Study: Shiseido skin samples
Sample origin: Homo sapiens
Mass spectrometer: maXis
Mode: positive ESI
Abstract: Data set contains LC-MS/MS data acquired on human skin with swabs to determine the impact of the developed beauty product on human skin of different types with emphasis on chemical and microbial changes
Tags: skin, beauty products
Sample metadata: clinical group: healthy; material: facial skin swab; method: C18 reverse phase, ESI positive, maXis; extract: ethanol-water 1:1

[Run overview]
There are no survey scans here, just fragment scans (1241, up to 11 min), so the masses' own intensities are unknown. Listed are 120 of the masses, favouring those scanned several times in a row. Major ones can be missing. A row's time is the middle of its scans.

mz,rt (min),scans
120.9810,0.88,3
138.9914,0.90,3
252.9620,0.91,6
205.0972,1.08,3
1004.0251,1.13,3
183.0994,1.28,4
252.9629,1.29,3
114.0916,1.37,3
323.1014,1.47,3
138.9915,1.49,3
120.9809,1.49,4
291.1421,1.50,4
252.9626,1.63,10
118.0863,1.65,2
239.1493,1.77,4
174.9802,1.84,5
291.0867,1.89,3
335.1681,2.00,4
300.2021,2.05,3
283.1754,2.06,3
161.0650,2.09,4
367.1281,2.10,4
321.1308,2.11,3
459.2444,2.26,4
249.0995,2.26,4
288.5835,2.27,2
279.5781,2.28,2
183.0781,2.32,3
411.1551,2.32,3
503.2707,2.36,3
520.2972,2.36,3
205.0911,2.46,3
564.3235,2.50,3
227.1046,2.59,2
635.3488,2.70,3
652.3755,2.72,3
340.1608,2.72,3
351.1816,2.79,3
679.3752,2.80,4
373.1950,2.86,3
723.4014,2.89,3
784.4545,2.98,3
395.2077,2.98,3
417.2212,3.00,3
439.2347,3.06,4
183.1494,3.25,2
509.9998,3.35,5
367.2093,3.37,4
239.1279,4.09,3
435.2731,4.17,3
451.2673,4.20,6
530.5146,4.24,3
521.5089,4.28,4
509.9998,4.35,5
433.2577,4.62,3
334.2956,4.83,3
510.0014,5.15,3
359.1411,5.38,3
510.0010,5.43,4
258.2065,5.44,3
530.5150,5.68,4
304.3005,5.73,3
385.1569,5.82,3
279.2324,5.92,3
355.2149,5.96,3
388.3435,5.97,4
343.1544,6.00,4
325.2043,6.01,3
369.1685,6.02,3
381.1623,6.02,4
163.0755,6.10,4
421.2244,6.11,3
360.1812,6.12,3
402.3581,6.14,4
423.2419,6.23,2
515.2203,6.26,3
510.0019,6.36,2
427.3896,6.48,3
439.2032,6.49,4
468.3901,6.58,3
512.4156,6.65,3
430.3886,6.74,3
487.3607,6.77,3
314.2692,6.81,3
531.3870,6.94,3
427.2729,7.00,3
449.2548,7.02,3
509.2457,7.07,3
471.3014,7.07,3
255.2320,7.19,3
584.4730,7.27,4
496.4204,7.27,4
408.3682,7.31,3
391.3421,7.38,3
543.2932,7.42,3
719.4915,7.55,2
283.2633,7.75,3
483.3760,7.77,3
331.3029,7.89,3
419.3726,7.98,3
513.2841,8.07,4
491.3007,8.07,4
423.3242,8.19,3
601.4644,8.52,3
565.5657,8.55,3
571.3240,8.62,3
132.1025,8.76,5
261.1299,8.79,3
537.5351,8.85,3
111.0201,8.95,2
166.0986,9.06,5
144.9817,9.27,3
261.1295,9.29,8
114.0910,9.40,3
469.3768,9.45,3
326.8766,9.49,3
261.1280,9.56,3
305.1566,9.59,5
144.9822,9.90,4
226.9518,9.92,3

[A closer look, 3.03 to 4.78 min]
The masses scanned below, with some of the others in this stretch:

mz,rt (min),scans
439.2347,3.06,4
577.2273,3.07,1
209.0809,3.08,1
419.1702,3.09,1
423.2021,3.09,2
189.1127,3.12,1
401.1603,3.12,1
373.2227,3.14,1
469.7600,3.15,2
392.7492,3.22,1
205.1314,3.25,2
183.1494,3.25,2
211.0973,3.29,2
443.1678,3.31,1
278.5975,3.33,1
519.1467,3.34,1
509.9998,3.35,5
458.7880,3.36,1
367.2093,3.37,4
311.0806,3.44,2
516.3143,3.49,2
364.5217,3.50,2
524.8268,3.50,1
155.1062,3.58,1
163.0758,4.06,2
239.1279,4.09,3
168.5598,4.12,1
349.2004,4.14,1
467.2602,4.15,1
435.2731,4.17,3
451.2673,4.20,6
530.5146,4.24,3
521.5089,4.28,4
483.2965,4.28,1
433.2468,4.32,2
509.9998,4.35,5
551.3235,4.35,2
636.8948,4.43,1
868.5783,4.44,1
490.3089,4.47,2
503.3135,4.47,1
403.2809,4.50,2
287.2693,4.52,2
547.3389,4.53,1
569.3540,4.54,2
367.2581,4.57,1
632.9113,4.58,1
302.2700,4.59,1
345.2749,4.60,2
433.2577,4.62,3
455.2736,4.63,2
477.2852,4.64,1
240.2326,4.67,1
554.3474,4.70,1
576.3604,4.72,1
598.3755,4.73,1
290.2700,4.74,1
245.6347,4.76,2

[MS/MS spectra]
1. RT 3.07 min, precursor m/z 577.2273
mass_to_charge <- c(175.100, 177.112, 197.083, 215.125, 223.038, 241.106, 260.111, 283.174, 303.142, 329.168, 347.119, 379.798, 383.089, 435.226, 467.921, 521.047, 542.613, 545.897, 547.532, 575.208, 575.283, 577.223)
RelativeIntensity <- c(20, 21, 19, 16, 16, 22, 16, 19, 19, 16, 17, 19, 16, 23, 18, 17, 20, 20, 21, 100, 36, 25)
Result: Ion formula probably C27H38NaO12+. Another ion of the same compound would help confirm this.

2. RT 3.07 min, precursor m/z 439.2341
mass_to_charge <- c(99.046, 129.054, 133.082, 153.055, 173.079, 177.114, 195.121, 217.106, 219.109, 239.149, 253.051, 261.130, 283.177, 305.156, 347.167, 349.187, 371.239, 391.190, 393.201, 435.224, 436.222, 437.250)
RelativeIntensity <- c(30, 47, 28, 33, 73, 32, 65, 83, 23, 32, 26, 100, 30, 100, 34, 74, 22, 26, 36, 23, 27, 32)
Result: Small ions: 99.046 C5H7O2+. Candidate ion formulas, none certain: C24H31N4O4+ 0.12. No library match.

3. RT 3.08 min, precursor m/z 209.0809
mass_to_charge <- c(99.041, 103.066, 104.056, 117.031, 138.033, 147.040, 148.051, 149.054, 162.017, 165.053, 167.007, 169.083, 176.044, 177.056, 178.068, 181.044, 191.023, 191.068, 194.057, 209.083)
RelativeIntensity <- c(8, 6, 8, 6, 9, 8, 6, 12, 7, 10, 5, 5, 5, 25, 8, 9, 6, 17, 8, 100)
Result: Ion C11H13O4+, likely [M+H]+ of C11H12O4; structure open.

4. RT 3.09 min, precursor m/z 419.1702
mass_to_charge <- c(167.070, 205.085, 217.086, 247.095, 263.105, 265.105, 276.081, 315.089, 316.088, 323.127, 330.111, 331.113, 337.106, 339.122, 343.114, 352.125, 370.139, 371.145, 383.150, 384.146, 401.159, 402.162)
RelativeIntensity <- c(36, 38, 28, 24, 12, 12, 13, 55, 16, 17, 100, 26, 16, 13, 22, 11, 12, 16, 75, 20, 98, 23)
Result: Tentatively syringaresinol, COc1cc(C2OCC3C(c4cc(OC)c(O)c(OC)c4)OCC23)cc(OC)c1O (C22H26O8, [M+H]+). Estimated probability 0.63.
Annotated peaks: 167.070 C9H11O3+; 205.085 C12H13O3+; 217.086 C13H13O3+; 247.095 C14H15O4+ loss of C8H12O4; 265.105 C14H17O5+ loss of C8H10O3; 315.089 C17H15O6+ loss of C5H12O2; 323.127 C20H19O4+; 337.106 C20H17O5+; 339.122 C20H19O5+; 343.114 C19H19O6+ loss of C3H8O2; 371.145 C21H23O6+ loss of CH4O2; 383.150 C22H23O6+ loss of 2 H2O; 401.159 C22H25O7+ loss of H2O
Possible structures for C22H26O8 [M+H]+ (probability): 0.63 syringaresinol, COc1cc(C2OCC3C(c4cc(OC)c(O)c(OC)c4)OCC23)cc(OC)c1O; 0.37 something else

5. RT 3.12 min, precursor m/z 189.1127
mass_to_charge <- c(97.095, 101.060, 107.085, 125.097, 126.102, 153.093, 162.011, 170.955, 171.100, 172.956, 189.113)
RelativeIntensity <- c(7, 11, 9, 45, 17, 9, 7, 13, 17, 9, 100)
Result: Ion C9H17O4+, likely [M+H]+ of C9H16O4; structure open. Estimated probability 0.86.
Annotated peaks: 101.060 C5H9O2+ loss of C4H8O2; 107.085 C8H11+; 125.097 C8H13O+ loss of CH2O2 + H2O; 153.093 C9H13O2+ loss of 2 H2O; 171.100 C9H15O3+ loss of H2O; 189.113 C9H17O4+ (precursor)
Possible structures for C9H16O4 [M+H]+ (probability): 0.12 3,4-dimethylheptanedioic acid, CC(CCC(=O)O)C(C)CC(=O)O; 0.05 9,10-dimethyl-1,2,4,5-tetraoxaspiro[5.5]undecane, CC1CCC2(CC1C)OOCOO2; 0.05 5-(1,2-dihydroxyethyl)-3-propan-2-yloxolan-2-one, CC(C)C1CC(C(O)CO)OC1=O; 0.03 2-propan-2-ylhexanedioic acid, CC(C)C(CCCC(=O)O)C(=O)O; 0.75 something else

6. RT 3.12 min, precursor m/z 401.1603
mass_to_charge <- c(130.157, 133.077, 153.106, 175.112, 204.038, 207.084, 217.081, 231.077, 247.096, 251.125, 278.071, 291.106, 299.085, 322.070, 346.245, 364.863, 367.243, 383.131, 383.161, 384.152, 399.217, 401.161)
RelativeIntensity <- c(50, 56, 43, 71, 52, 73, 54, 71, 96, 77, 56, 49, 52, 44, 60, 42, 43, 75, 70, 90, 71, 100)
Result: Ion formula probably C22H25O7+. A better scan would help confirm this. Much of the strong signal is not assigned to this ion.

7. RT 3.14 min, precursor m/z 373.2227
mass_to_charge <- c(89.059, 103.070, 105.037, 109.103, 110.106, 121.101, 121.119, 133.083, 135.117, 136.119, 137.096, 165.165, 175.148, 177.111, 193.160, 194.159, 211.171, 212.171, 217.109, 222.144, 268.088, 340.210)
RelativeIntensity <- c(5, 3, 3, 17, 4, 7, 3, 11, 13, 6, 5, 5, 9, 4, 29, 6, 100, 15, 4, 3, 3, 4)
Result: Tentatively CC1=C(CCC(C)OC2OC(CO)C(O)C(O)C2O)C(C)(C)CC(=O)C1 or a related isomer (C19H32O7, [M+H]+). Estimated probability 0.53. Likely class: Fatty Acyls.
Annotated peaks: 89.059 C4H9O2+; 109.103 C8H13+; 121.101 C9H13+; 135.117 C10H15+; 137.096 C9H13O+; 165.165 C12H21+; 175.148 C13H19+ loss of C6H14O7; 193.160 C13H21O+ loss of C6H12O6; 211.171 C13H23O2+ loss of C6H10O5; 217.109 C10H17O5+ loss of C9H16O2

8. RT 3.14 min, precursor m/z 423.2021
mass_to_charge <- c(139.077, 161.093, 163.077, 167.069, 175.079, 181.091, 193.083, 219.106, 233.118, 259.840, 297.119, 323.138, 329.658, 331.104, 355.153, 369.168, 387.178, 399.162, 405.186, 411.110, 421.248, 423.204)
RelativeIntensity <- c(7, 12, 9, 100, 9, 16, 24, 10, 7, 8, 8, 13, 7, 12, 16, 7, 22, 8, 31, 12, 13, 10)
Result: Ion formula probably C22H31O8+. Estimated probability 0.59.
Annotated peaks: 139.077 C8H11O2+; 163.077 C10H11O2+; 167.069 C9H11O3+; 233.118 C14H17O3+ loss of C8H14O5; 355.153 C21H23O5+; 369.168 C22H25O5+ loss of 3 H2O; 387.178 C22H27O6+ loss of 2 H2O; 423.204 C22H31O8+ (precursor)
Possible structures for C22H30O8 [M+H]+ (probability): 0.38 5,5'-Dimethoxysecoisolariciresinol, COc1cc(CC(CO)C(CO)Cc2cc(OC)c(O)c(OC)c2)cc(OC)c1O; 0.62 something else

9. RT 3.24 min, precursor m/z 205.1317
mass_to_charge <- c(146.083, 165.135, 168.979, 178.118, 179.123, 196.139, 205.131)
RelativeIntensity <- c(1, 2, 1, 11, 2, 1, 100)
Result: Composition C10H18N2NaO+; not identified further. Estimated probability 0.94.
Annotated peaks: 178.118 C9H17NNaO+ loss of HCN; 205.131 C10H18N2NaO+ (precursor)

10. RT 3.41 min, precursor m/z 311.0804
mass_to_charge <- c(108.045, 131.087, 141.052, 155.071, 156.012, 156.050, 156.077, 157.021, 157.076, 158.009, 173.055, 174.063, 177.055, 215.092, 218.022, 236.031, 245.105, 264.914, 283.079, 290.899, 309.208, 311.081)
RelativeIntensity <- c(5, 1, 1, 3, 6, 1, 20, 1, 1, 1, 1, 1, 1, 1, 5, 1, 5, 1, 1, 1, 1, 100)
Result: Composition C12H15N4O4S+; not identified further. Estimated probability 1.00. Likely class: Benzene and substituted derivatives.
Annotated peaks: 108.045 C6H6NO+; 155.071 C8H11O3+ loss of C4H4N4OS; 156.012 C6H6NO2S+ loss of C6H9N3O2; 156.077 C6H10N3O2+ loss of C6H5NO2S; 157.076 C10H9N2+ loss of C2H6N2O4S; 173.055 C6H9N2O4+ loss of C6H6N2S; 245.105 C12H13N4O2+ loss of H2O2S; 311.081 C12H15N4O4S+ (precursor)

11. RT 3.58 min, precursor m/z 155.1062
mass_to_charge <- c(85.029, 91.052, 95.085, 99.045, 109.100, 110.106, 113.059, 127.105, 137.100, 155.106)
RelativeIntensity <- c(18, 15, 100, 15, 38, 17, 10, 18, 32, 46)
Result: Ion C9H15O2+, likely [M+H]+ of C9H14O2; structure open. Estimated probability 0.93.
Annotated peaks: 85.029 C4H5O2+ loss of C5H10; 95.085 C7H11+ loss of C2H4O2; 99.045 C5H7O2+ loss of C4H8; 109.100 C8H13+ loss of CH2O2; 113.059 C6H9O2+ loss of C3H6; 155.106 C9H15O2+ (precursor)
Possible structures for C9H14O2 [M+H]+ (probability): 0.15 5-pent-1-enyloxolan-2-one, CCCC=CC1CCC(=O)O1; 0.03 5-(3-methylbut-1-enyl)oxolan-2-one, CC(C)C=CC1CCC(=O)O1; 0.82 something else

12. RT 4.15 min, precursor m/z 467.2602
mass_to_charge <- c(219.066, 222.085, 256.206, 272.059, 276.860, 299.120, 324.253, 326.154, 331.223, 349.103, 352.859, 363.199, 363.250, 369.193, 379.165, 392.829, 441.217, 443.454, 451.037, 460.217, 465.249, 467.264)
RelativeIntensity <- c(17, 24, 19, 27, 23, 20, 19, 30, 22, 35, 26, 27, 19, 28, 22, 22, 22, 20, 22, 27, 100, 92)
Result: No confident formula. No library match.

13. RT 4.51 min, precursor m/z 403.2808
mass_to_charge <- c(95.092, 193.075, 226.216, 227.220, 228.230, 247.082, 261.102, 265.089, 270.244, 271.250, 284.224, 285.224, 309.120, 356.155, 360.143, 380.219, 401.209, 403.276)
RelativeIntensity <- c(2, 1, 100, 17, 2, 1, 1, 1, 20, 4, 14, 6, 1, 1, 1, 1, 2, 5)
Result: Ion C20H39N2O6+, likely [M+H]+ of C20H38N2O6; structure open. Estimated probability 0.85.
Annotated peaks: 226.216 C14H28NO+ loss of C6H11NO5; 270.244 C16H32NO2+ loss of C4H7NO4; 284.224 C16H30NO3+ loss of C4H9NO3; 403.276 C20H39N2O6+ (precursor)
Possible structures for C20H38N2O6 [M+H]+ (probability): 0.28 CCCCCCCCCCCC(=O)N(CCO)CCN(CC(=O)O)CC(=O)O; 0.08 CCCCCCCCCCCC(=O)NCCN(CCOCC(=O)O)CC(=O)O; 0.64 something else

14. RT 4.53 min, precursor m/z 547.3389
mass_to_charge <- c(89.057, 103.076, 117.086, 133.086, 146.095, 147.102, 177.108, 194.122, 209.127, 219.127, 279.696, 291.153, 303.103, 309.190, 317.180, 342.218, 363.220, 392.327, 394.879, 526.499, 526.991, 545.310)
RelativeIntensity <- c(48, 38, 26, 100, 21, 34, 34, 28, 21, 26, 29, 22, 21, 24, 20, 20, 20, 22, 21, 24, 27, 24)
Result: Ion formula probably C24H51O13+. A better scan would help confirm this. Much of the strong signal is not assigned to this ion.

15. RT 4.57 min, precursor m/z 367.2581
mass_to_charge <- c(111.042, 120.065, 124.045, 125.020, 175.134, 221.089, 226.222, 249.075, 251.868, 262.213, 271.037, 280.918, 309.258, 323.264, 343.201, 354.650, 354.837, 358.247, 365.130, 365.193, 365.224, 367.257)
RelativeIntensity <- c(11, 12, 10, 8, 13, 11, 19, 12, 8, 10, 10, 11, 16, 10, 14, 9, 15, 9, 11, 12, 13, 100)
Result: Ion formula probably C18H36N2NaO4+. Another ion of the same compound would help confirm this.

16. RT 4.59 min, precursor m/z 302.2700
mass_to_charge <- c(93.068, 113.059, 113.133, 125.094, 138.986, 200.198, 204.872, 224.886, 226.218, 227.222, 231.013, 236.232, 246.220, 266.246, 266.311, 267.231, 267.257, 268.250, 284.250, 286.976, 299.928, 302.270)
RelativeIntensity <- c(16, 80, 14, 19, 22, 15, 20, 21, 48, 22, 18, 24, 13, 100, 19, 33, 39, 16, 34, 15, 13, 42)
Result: Ion C17H36NO3+, likely [M+H]+ of C17H35NO3; structure open. A better scan would help confirm this. Estimated probability 0.73.
Annotated peaks: 93.068 C7H9+; 113.059 C6H9O2+; 113.133 C8H17+ loss of C9H19NO3; 125.094 C8H13O+; 226.218 C14H28NO+ loss of C3H8O2; 266.246 C17H32NO+ loss of 2 H2O; 267.231 C17H31O2+ loss of H2O + NH3; 302.270 C17H36NO3+ (precursor)

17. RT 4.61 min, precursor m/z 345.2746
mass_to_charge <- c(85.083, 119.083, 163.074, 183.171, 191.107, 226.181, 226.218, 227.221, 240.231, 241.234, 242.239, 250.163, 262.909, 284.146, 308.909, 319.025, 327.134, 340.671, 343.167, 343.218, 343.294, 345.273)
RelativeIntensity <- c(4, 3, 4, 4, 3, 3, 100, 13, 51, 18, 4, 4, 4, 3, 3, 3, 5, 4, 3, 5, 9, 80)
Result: Ion C18H37N2O4+, likely [M+H]+ of C18H36N2O4; structure open. A better scan would help confirm this. Estimated probability 0.78.
Annotated peaks: 226.218 C14H28NO+ loss of C4H9NO3; 240.231 C15H30NO+ loss of C3H7NO3; 345.273 C18H37N2O4+ (precursor)
Possible structures for C18H36N2O4 [M+H]+ (probability): 0.35 CCCCCCCCCCCC(=O)NCCN(CCO)CC(=O)O; 0.03 CCCCCCCCCCCC(=O)N(CCO)CCNCC(=O)O; 0.62 something else

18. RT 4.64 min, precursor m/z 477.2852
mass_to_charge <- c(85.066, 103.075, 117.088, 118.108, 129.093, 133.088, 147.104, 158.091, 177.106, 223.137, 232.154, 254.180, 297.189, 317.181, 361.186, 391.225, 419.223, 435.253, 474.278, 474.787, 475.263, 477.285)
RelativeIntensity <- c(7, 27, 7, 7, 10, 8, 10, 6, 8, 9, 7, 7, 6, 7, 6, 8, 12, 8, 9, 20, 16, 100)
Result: Small ions: 129.093 C7H13O2+. No confident formula. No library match.

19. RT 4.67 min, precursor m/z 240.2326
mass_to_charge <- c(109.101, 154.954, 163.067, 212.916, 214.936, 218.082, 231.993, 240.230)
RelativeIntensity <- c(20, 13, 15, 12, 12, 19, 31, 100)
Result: Ion formula probably C15H30NO+. Possibly formed in the source.

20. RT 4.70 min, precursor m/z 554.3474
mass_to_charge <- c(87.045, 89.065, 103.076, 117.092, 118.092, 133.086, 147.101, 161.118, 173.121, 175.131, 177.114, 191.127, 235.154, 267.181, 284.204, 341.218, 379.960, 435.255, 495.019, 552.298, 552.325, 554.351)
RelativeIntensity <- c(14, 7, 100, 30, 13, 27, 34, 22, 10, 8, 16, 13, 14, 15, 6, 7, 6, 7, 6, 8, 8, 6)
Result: Small ions: 87.045 C4H7O2+. Candidate ion formulas, none certain: C26H53NO9P+ 0.31. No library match.

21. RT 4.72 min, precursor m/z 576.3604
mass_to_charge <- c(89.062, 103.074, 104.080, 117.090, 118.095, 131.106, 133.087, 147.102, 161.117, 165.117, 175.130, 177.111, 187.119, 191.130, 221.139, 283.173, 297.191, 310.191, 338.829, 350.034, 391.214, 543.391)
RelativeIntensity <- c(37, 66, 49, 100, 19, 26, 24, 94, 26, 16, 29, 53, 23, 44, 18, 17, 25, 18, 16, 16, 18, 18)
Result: Composition C25H54NO13+; not identified further. A better scan would help confirm this. Estimated probability 0.91.
Annotated peaks: 103.074 C5H11O2+; 117.090 C6H13O2+; 131.106 C7H15O2+; 133.087 C6H13O3+; 147.102 C7H15O3+; 161.117 C8H17O3+; 177.111 C8H17O4+; 221.139 C10H21O5+; 283.173 C12H27O7+; 297.191 C13H29O7+

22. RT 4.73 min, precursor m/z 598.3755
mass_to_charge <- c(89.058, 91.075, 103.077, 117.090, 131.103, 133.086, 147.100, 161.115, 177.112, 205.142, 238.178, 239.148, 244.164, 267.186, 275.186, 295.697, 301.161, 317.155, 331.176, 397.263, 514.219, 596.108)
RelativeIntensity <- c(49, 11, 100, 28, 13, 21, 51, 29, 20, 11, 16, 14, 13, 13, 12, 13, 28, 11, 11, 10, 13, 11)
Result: Small ions: 91.075 C4H11O2+, 89.058 C4H9O2+. No confident formula. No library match.

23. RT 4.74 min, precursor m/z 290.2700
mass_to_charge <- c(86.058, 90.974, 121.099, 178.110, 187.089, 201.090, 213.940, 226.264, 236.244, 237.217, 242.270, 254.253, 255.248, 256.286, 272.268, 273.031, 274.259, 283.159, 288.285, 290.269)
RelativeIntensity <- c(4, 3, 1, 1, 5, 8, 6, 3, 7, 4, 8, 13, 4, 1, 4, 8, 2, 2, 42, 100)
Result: Ion formula probably C16H36NO3+. A better scan would help confirm this.

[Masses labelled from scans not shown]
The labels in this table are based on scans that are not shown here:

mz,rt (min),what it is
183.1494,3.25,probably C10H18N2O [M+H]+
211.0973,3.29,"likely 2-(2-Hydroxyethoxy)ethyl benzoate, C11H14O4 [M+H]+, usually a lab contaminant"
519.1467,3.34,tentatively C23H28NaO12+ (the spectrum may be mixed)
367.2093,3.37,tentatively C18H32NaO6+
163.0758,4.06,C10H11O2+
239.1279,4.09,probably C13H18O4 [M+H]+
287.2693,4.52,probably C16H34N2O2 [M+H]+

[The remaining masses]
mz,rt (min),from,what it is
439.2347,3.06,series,"probably a PEG-type polymer or detergent, one of a series with steps of C2H4O"
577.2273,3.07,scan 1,tentatively C27H38NaO12+
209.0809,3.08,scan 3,probably C11H12O4 [M+H]+
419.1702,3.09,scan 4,"tentatively syringaresinol, C22H26O8 [M+H]+"
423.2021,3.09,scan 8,tentatively C22H31O8+
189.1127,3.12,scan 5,probably C9H16O4 [M+H]+
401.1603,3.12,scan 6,tentatively C22H25O7+ (the spectrum may be mixed)
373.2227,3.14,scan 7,"tentatively CC1=C(CCC(C)OC2OC(CO)C(O)C(O)C2O)C(C)(C)CC(=O)C1 or an isomer, C19H32O7 [M+H]+"
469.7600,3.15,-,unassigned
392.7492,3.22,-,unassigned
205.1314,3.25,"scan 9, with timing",probably [M+Na]+ of the molecule that gives 183.1494 (C10H18N2O)
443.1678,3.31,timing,"probably [2M+Na]+ of the molecule that gives 211.0973 (likely 2-(2-Hydroxyethoxy)ethyl benzoate), usually a lab contaminant"
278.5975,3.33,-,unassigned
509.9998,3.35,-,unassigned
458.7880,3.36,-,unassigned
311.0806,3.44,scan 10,C12H15N4O4S+
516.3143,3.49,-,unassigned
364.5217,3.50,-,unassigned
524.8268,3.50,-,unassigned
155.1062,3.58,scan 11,probably C9H14O2 [M+H]+
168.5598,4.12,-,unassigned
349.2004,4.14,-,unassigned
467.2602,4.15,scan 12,unassigned
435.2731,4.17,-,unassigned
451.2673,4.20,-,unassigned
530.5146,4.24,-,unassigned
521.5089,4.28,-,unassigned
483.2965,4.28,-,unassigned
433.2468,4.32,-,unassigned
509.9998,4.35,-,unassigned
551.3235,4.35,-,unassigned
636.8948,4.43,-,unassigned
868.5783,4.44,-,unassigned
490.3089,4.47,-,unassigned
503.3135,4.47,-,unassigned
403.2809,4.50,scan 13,probably C20H38N2O6 [M+H]+
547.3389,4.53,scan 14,tentatively C24H51O13+ (the spectrum may be mixed)
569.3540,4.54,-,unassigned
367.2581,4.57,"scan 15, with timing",probably [M+Na]+ of the molecule that gives 345.2749 (C18H36N2O4)
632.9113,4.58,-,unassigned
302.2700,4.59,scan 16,probably C17H35NO3 [M+H]+
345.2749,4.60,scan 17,probably C18H36N2O4 [M+H]+
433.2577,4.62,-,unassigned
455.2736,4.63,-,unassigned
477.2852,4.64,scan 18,unassigned
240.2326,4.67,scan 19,tentatively C15H30NO+
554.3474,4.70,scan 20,unassigned
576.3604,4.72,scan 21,probably C25H54NO13+
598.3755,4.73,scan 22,unassigned
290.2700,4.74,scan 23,tentatively C16H36NO3+
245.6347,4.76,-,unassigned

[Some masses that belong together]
- At 3.25 min, 2 masses probably come from one molecule, C10H18N2O: 183.1494 [M+H]+ and 205.1314 [M+Na]+.
- At 3.29 min, 2 masses probably come from one molecule, likely 2-(2-Hydroxyethoxy)ethyl benzoate (C11H14O4), usually a lab contaminant: 211.0973 [M+H]+ and 443.1678 [2M+Na]+.
- At 4.60 min, 2 masses probably come from one molecule, C18H36N2O4: 345.2749 [M+H]+ and 367.2581 [M+Na]+.